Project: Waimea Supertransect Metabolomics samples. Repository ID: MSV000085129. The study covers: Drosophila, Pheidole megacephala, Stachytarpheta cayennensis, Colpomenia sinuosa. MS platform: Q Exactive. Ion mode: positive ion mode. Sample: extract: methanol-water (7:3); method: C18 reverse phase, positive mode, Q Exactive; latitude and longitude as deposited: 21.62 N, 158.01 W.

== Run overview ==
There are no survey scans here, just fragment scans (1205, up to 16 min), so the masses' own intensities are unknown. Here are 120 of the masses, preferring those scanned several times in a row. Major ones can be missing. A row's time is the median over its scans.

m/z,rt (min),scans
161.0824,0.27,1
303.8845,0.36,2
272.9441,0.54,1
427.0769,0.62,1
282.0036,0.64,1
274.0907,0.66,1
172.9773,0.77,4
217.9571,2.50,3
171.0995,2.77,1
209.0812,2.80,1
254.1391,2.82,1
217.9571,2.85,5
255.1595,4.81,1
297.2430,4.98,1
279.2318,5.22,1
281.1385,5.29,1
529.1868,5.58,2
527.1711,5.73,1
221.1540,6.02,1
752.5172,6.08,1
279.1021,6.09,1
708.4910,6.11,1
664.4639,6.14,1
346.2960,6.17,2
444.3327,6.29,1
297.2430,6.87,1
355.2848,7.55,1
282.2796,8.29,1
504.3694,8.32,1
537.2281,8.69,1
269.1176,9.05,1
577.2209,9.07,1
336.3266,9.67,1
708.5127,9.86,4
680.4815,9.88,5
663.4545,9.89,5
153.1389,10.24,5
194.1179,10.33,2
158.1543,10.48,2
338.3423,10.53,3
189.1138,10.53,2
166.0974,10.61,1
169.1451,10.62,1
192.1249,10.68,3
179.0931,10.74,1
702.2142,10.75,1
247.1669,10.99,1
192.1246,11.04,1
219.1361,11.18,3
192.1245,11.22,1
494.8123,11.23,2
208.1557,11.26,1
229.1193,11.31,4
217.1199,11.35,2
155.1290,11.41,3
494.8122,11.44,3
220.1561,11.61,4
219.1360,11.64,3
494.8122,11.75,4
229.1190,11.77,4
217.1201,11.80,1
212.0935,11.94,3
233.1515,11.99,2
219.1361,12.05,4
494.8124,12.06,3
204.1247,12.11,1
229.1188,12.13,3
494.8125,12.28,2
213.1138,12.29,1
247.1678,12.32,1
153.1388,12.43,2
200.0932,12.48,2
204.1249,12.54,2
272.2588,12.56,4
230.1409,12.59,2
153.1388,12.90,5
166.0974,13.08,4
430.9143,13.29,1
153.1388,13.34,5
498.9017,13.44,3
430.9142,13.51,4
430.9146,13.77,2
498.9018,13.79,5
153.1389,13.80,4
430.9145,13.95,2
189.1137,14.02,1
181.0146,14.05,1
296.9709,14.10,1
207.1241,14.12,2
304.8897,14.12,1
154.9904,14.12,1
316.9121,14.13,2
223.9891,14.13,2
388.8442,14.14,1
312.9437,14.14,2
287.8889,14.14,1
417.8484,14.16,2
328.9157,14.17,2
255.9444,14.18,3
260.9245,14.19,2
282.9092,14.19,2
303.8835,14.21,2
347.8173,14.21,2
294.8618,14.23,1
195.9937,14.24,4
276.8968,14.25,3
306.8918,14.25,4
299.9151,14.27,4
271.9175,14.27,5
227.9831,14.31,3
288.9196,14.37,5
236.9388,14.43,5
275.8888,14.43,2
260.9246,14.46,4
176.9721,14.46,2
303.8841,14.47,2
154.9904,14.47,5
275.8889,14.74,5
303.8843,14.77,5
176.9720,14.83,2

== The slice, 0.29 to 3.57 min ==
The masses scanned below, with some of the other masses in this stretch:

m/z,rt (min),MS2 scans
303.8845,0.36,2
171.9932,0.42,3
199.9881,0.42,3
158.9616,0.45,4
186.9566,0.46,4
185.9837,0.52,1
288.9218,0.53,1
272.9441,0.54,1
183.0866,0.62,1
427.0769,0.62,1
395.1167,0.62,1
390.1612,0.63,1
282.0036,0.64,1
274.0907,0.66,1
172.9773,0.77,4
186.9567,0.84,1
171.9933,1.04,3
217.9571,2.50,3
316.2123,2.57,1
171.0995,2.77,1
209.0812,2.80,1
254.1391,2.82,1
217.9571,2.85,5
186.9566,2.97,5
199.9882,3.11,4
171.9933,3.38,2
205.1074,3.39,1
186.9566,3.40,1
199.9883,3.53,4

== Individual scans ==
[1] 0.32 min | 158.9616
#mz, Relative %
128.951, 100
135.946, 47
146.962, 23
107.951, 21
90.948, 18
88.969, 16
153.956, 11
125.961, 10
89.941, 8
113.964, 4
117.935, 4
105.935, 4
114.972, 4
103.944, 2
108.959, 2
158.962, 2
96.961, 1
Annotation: Reads as salt cluster ion. (p = 0.80)

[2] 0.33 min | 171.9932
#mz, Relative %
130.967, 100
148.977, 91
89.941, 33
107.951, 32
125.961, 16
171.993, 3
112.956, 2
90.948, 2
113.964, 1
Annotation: Reads as inorganic or metal-containing ion. (p = 0.80)

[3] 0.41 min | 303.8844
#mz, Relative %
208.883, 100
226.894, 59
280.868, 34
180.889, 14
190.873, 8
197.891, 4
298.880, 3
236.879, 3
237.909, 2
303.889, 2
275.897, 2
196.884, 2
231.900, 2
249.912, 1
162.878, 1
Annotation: Reads as inorganic or metal-containing ion. (p = 0.80)

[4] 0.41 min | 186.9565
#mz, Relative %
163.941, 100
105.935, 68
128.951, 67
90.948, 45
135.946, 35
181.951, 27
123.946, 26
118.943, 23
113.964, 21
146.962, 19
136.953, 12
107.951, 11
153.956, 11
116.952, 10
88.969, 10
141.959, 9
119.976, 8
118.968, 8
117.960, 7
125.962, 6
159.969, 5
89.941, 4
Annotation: Reads as inorganic or metal-containing ion. (p = 0.80)

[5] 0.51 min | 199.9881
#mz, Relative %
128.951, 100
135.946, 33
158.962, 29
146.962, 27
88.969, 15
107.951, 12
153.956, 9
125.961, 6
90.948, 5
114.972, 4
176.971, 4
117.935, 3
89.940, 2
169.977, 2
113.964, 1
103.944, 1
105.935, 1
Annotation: Reads as inorganic or metal-containing ion. (p = 0.80)

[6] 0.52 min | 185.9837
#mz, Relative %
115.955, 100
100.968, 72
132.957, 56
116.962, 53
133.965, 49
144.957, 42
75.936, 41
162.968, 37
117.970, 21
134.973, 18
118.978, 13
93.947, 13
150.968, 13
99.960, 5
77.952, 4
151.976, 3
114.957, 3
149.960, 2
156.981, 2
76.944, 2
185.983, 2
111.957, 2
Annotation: Reads as inorganic or metal-containing ion. (p = 0.80)

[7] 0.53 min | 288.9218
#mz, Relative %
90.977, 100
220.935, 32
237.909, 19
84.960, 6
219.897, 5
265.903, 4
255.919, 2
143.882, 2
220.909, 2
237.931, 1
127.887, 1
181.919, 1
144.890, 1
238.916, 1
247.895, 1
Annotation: Reads as inorganic or metal-containing ion. (p = 0.80)

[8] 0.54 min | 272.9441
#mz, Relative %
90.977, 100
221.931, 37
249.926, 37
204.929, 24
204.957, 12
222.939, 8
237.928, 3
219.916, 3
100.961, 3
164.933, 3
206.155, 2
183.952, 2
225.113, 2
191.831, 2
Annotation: Reads as inorganic or metal-containing ion. (p = 0.80)

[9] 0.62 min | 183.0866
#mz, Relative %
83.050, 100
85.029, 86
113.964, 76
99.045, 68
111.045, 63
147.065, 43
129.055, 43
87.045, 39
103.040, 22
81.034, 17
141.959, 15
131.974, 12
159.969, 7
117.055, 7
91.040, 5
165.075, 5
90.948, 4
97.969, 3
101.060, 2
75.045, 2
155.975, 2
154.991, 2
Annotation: Likely Mannitol, OCC(O)C(O)C(O)C(O)CO or a close isomer (C6H14O6, [M+H]+). (p = 0.72). Class: Organooxygen compounds.
Annotated peaks: 81.034 C5H5O+ | 83.050 C5H7O+ | 85.029 C4H5O2+ | 87.045 C4H7O2+ | 91.040 C3H7O3+ (loss of C3H8O3) | 99.045 C5H7O2+ | 103.040 C4H7O3+ | 111.045 C6H7O2+ | 117.055 C5H9O3+ | 129.055 C6H9O3+ (loss of 3 H2O) | 147.065 C6H11O4+ (loss of 2 H2O)

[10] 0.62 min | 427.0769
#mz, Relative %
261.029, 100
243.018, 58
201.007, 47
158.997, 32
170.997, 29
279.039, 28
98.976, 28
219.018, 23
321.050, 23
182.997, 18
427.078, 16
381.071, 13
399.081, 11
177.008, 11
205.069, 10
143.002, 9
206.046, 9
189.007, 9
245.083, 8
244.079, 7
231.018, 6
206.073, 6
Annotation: Reads as metal adduct ion. (p = 0.58)

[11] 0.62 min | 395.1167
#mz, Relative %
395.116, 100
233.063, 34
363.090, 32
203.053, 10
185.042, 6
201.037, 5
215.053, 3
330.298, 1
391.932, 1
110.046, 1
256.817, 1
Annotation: C13H24NaO12+; most likely C13H24O12 as [M+Na]+. No structure assigned. (p = 0.99). Class: Organooxygen compounds.
Annotated peaks: 185.042 C6H10NaO5+ | 201.037 C6H10NaO6+ | 203.053 C6H12NaO6+ | 215.053 C7H12NaO6+ | 233.063 C7H14NaO7+ | 363.090 C12H20NaO11+ (loss of CH4O) | 395.116 C13H24NaO12+ precursor
Chance of each structure for C13H24O12 [M+Na]+: COC1(OC2(CO)OC(CO)C(O)C2O)OC(CO)C(O)C(O)C1O (0.46) | COC1(OC2OC(CO)C(O)C(O)C2O)OC(CO)C(O)C(O)C1O (0.29) | COC1(O)C(O)C(CO)OC(OC2C(CO)OC(O)C(O)C2O)C1O (0.04) | something else (0.21)

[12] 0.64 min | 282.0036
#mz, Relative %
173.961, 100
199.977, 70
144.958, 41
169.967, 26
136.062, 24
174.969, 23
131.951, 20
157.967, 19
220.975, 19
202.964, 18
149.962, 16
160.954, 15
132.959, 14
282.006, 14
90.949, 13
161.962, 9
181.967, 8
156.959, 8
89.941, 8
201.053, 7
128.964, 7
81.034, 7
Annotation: Reads as inorganic or metal-containing ion. (p = 0.80)

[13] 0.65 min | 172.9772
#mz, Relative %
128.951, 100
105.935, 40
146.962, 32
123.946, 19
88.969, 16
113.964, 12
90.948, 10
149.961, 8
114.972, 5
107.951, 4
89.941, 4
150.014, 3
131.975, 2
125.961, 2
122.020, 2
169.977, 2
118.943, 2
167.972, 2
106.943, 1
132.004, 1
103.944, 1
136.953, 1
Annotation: Reads as inorganic or metal-containing ion. (p = 0.80)

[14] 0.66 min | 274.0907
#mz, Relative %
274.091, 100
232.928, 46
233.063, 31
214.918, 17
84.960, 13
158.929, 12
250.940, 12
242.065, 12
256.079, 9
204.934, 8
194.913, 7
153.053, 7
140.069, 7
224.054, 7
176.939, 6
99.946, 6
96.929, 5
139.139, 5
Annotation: Ion formula probably C9H17NNaO7+. This scan alone may not settle the call.

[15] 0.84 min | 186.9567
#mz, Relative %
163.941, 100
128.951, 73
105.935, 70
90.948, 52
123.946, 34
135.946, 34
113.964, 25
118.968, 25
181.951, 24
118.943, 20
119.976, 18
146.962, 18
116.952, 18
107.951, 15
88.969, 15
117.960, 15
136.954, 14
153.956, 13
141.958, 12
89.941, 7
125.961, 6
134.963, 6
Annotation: Reads as inorganic or metal-containing ion. (p = 0.80)

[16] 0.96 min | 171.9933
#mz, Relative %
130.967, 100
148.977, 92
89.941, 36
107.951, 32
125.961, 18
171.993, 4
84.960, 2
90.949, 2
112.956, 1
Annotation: Reads as inorganic or metal-containing ion. (p = 0.80)

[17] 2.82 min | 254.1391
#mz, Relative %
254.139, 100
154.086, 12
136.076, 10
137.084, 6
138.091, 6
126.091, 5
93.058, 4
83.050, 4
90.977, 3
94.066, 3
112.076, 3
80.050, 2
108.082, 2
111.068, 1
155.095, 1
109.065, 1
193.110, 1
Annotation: C13H20NO4+; most likely C13H19NO4 as [M+H]+. No structure assigned. (p = 0.77). Class: Tropane alkaloids.
Annotated peaks: 80.050 C5H6N+ | 83.050 C5H7O+ | 93.058 C6H7N+• | 94.066 C6H8N+ | 108.082 C7H10N+ | 109.065 C7H9O+ | 112.076 C6H10NO+ | 126.091 C7H12NO+ | 136.076 C8H10NO+ | 137.084 C8H11NO+• | 138.091 C8H12NO+ | 154.086 C8H12NO2+ | 254.139 C13H20NO4+ precursor
Chance of each structure for C13H19NO4 [M+H]+: 9-Angeloylretronecine N-oxide, CC=C(C)C(=O)OCC1=CC[N+]2([O-])CCC(O)C12 (0.46) | CC=C(C)C(=O)OC1CC[N+]2([O-])CC=C(CO)C12 (0.18) | CC(C)=CC(=O)OCC1=CC[N+]2([O-])CCC(O)C12 (0.07) | CC(C)=CC(=O)OC1CC[N+]2([O-])CC=C(CO)C12 (0.04) | something else (0.25)

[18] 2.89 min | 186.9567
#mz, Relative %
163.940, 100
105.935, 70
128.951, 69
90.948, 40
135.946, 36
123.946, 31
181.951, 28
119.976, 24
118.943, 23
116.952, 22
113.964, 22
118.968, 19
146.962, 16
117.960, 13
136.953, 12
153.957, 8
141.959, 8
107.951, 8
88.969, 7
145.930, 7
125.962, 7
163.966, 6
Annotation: Reads as inorganic or metal-containing ion. (p = 0.80)

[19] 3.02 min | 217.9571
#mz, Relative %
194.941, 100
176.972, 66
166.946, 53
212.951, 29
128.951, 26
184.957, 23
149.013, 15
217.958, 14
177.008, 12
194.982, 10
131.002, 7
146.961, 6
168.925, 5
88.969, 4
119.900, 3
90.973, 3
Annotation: Reads as inorganic or metal-containing ion. (p = 0.80)

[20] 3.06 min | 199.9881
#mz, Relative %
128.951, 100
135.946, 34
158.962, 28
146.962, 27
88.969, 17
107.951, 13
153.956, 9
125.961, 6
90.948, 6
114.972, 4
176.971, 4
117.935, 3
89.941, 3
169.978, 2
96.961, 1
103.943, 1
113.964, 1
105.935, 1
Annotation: Reads as inorganic or metal-containing ion. (p = 0.80)

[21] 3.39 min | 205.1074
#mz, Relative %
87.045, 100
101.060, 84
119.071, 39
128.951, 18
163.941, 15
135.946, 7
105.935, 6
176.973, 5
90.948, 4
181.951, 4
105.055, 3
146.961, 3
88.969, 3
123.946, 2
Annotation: C9H17O5+; most likely C9H16O5 as [M+H]+. No structure assigned. (p = 0.97).
Annotated peaks: 87.045 C4H7O2+ | 101.060 C5H9O2+ | 119.071 C5H11O3+ (loss of C4H6O2)

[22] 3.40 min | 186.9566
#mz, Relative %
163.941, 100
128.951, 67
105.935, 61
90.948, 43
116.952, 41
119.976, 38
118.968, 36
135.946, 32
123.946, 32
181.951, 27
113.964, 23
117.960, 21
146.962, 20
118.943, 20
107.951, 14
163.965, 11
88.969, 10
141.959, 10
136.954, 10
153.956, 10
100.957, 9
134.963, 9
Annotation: Reads as inorganic or metal-containing ion. (p = 0.80)

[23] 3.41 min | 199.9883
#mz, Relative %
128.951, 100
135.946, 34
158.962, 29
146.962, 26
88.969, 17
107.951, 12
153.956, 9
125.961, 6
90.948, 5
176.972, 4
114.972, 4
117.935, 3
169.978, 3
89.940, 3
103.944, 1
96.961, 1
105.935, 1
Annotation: Reads as inorganic or metal-containing ion. (p = 0.80)

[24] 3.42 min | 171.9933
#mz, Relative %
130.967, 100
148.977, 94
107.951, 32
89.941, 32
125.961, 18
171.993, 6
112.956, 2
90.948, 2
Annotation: Reads as inorganic or metal-containing ion. (p = 0.80)

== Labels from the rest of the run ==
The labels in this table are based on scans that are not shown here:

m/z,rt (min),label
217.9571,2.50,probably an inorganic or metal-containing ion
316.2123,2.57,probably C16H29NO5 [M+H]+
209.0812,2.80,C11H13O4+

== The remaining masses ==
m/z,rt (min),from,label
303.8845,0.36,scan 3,probably an inorganic or metal-containing ion
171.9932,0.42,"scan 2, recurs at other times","probably an inorganic or metal-containing ion (perhaps background, or a peak's tail)"
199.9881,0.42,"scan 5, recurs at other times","probably an inorganic or metal-containing ion (perhaps background, or a peak's tail)"
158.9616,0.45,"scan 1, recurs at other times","probably a salt cluster ion (perhaps background, or a peak's tail)"
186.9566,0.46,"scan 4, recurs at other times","probably an inorganic or metal-containing ion (perhaps background, or a peak's tail)"
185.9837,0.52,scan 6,probably an inorganic or metal-containing ion
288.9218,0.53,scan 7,probably an inorganic or metal-containing ion
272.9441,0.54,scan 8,probably an inorganic or metal-containing ion
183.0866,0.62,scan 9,"likely Mannitol or an isomer, C6H14O6 [M+H]+"
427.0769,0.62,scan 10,probably a metal adduct ion
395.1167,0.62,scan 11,probably C13H24O12 [M+Na]+
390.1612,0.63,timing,probably [M+NH4]+ of the molecule that gives 395.1167 (C13H24O12)
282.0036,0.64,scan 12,probably an inorganic or metal-containing ion
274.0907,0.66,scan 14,tentatively C9H17NNaO7+
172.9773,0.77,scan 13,probably an inorganic or metal-containing ion
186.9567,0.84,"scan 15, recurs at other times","probably an inorganic or metal-containing ion (perhaps background, or a peak's tail)"
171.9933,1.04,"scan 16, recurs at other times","probably an inorganic or metal-containing ion (perhaps background, or a peak's tail)"
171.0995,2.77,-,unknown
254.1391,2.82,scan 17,probably C13H19NO4 [M+H]+
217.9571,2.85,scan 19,probably an inorganic or metal-containing ion
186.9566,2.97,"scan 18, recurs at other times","probably an inorganic or metal-containing ion (perhaps background, or a peak's tail)"
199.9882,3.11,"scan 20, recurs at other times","probably an inorganic or metal-containing ion (perhaps background, or a peak's tail)"
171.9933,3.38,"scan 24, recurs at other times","probably an inorganic or metal-containing ion (perhaps background, or a peak's tail)"
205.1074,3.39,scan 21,probably C9H16O5 [M+H]+
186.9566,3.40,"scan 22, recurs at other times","probably an inorganic or metal-containing ion (perhaps background, or a peak's tail)"
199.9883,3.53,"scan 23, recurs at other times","probably an inorganic or metal-containing ion (perhaps background, or a peak's tail)"

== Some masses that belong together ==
- At 0.62 min, 2 masses probably come from one molecule, C13H24O12: 395.1167 [M+Na]+ and 390.1612 [M+NH4]+.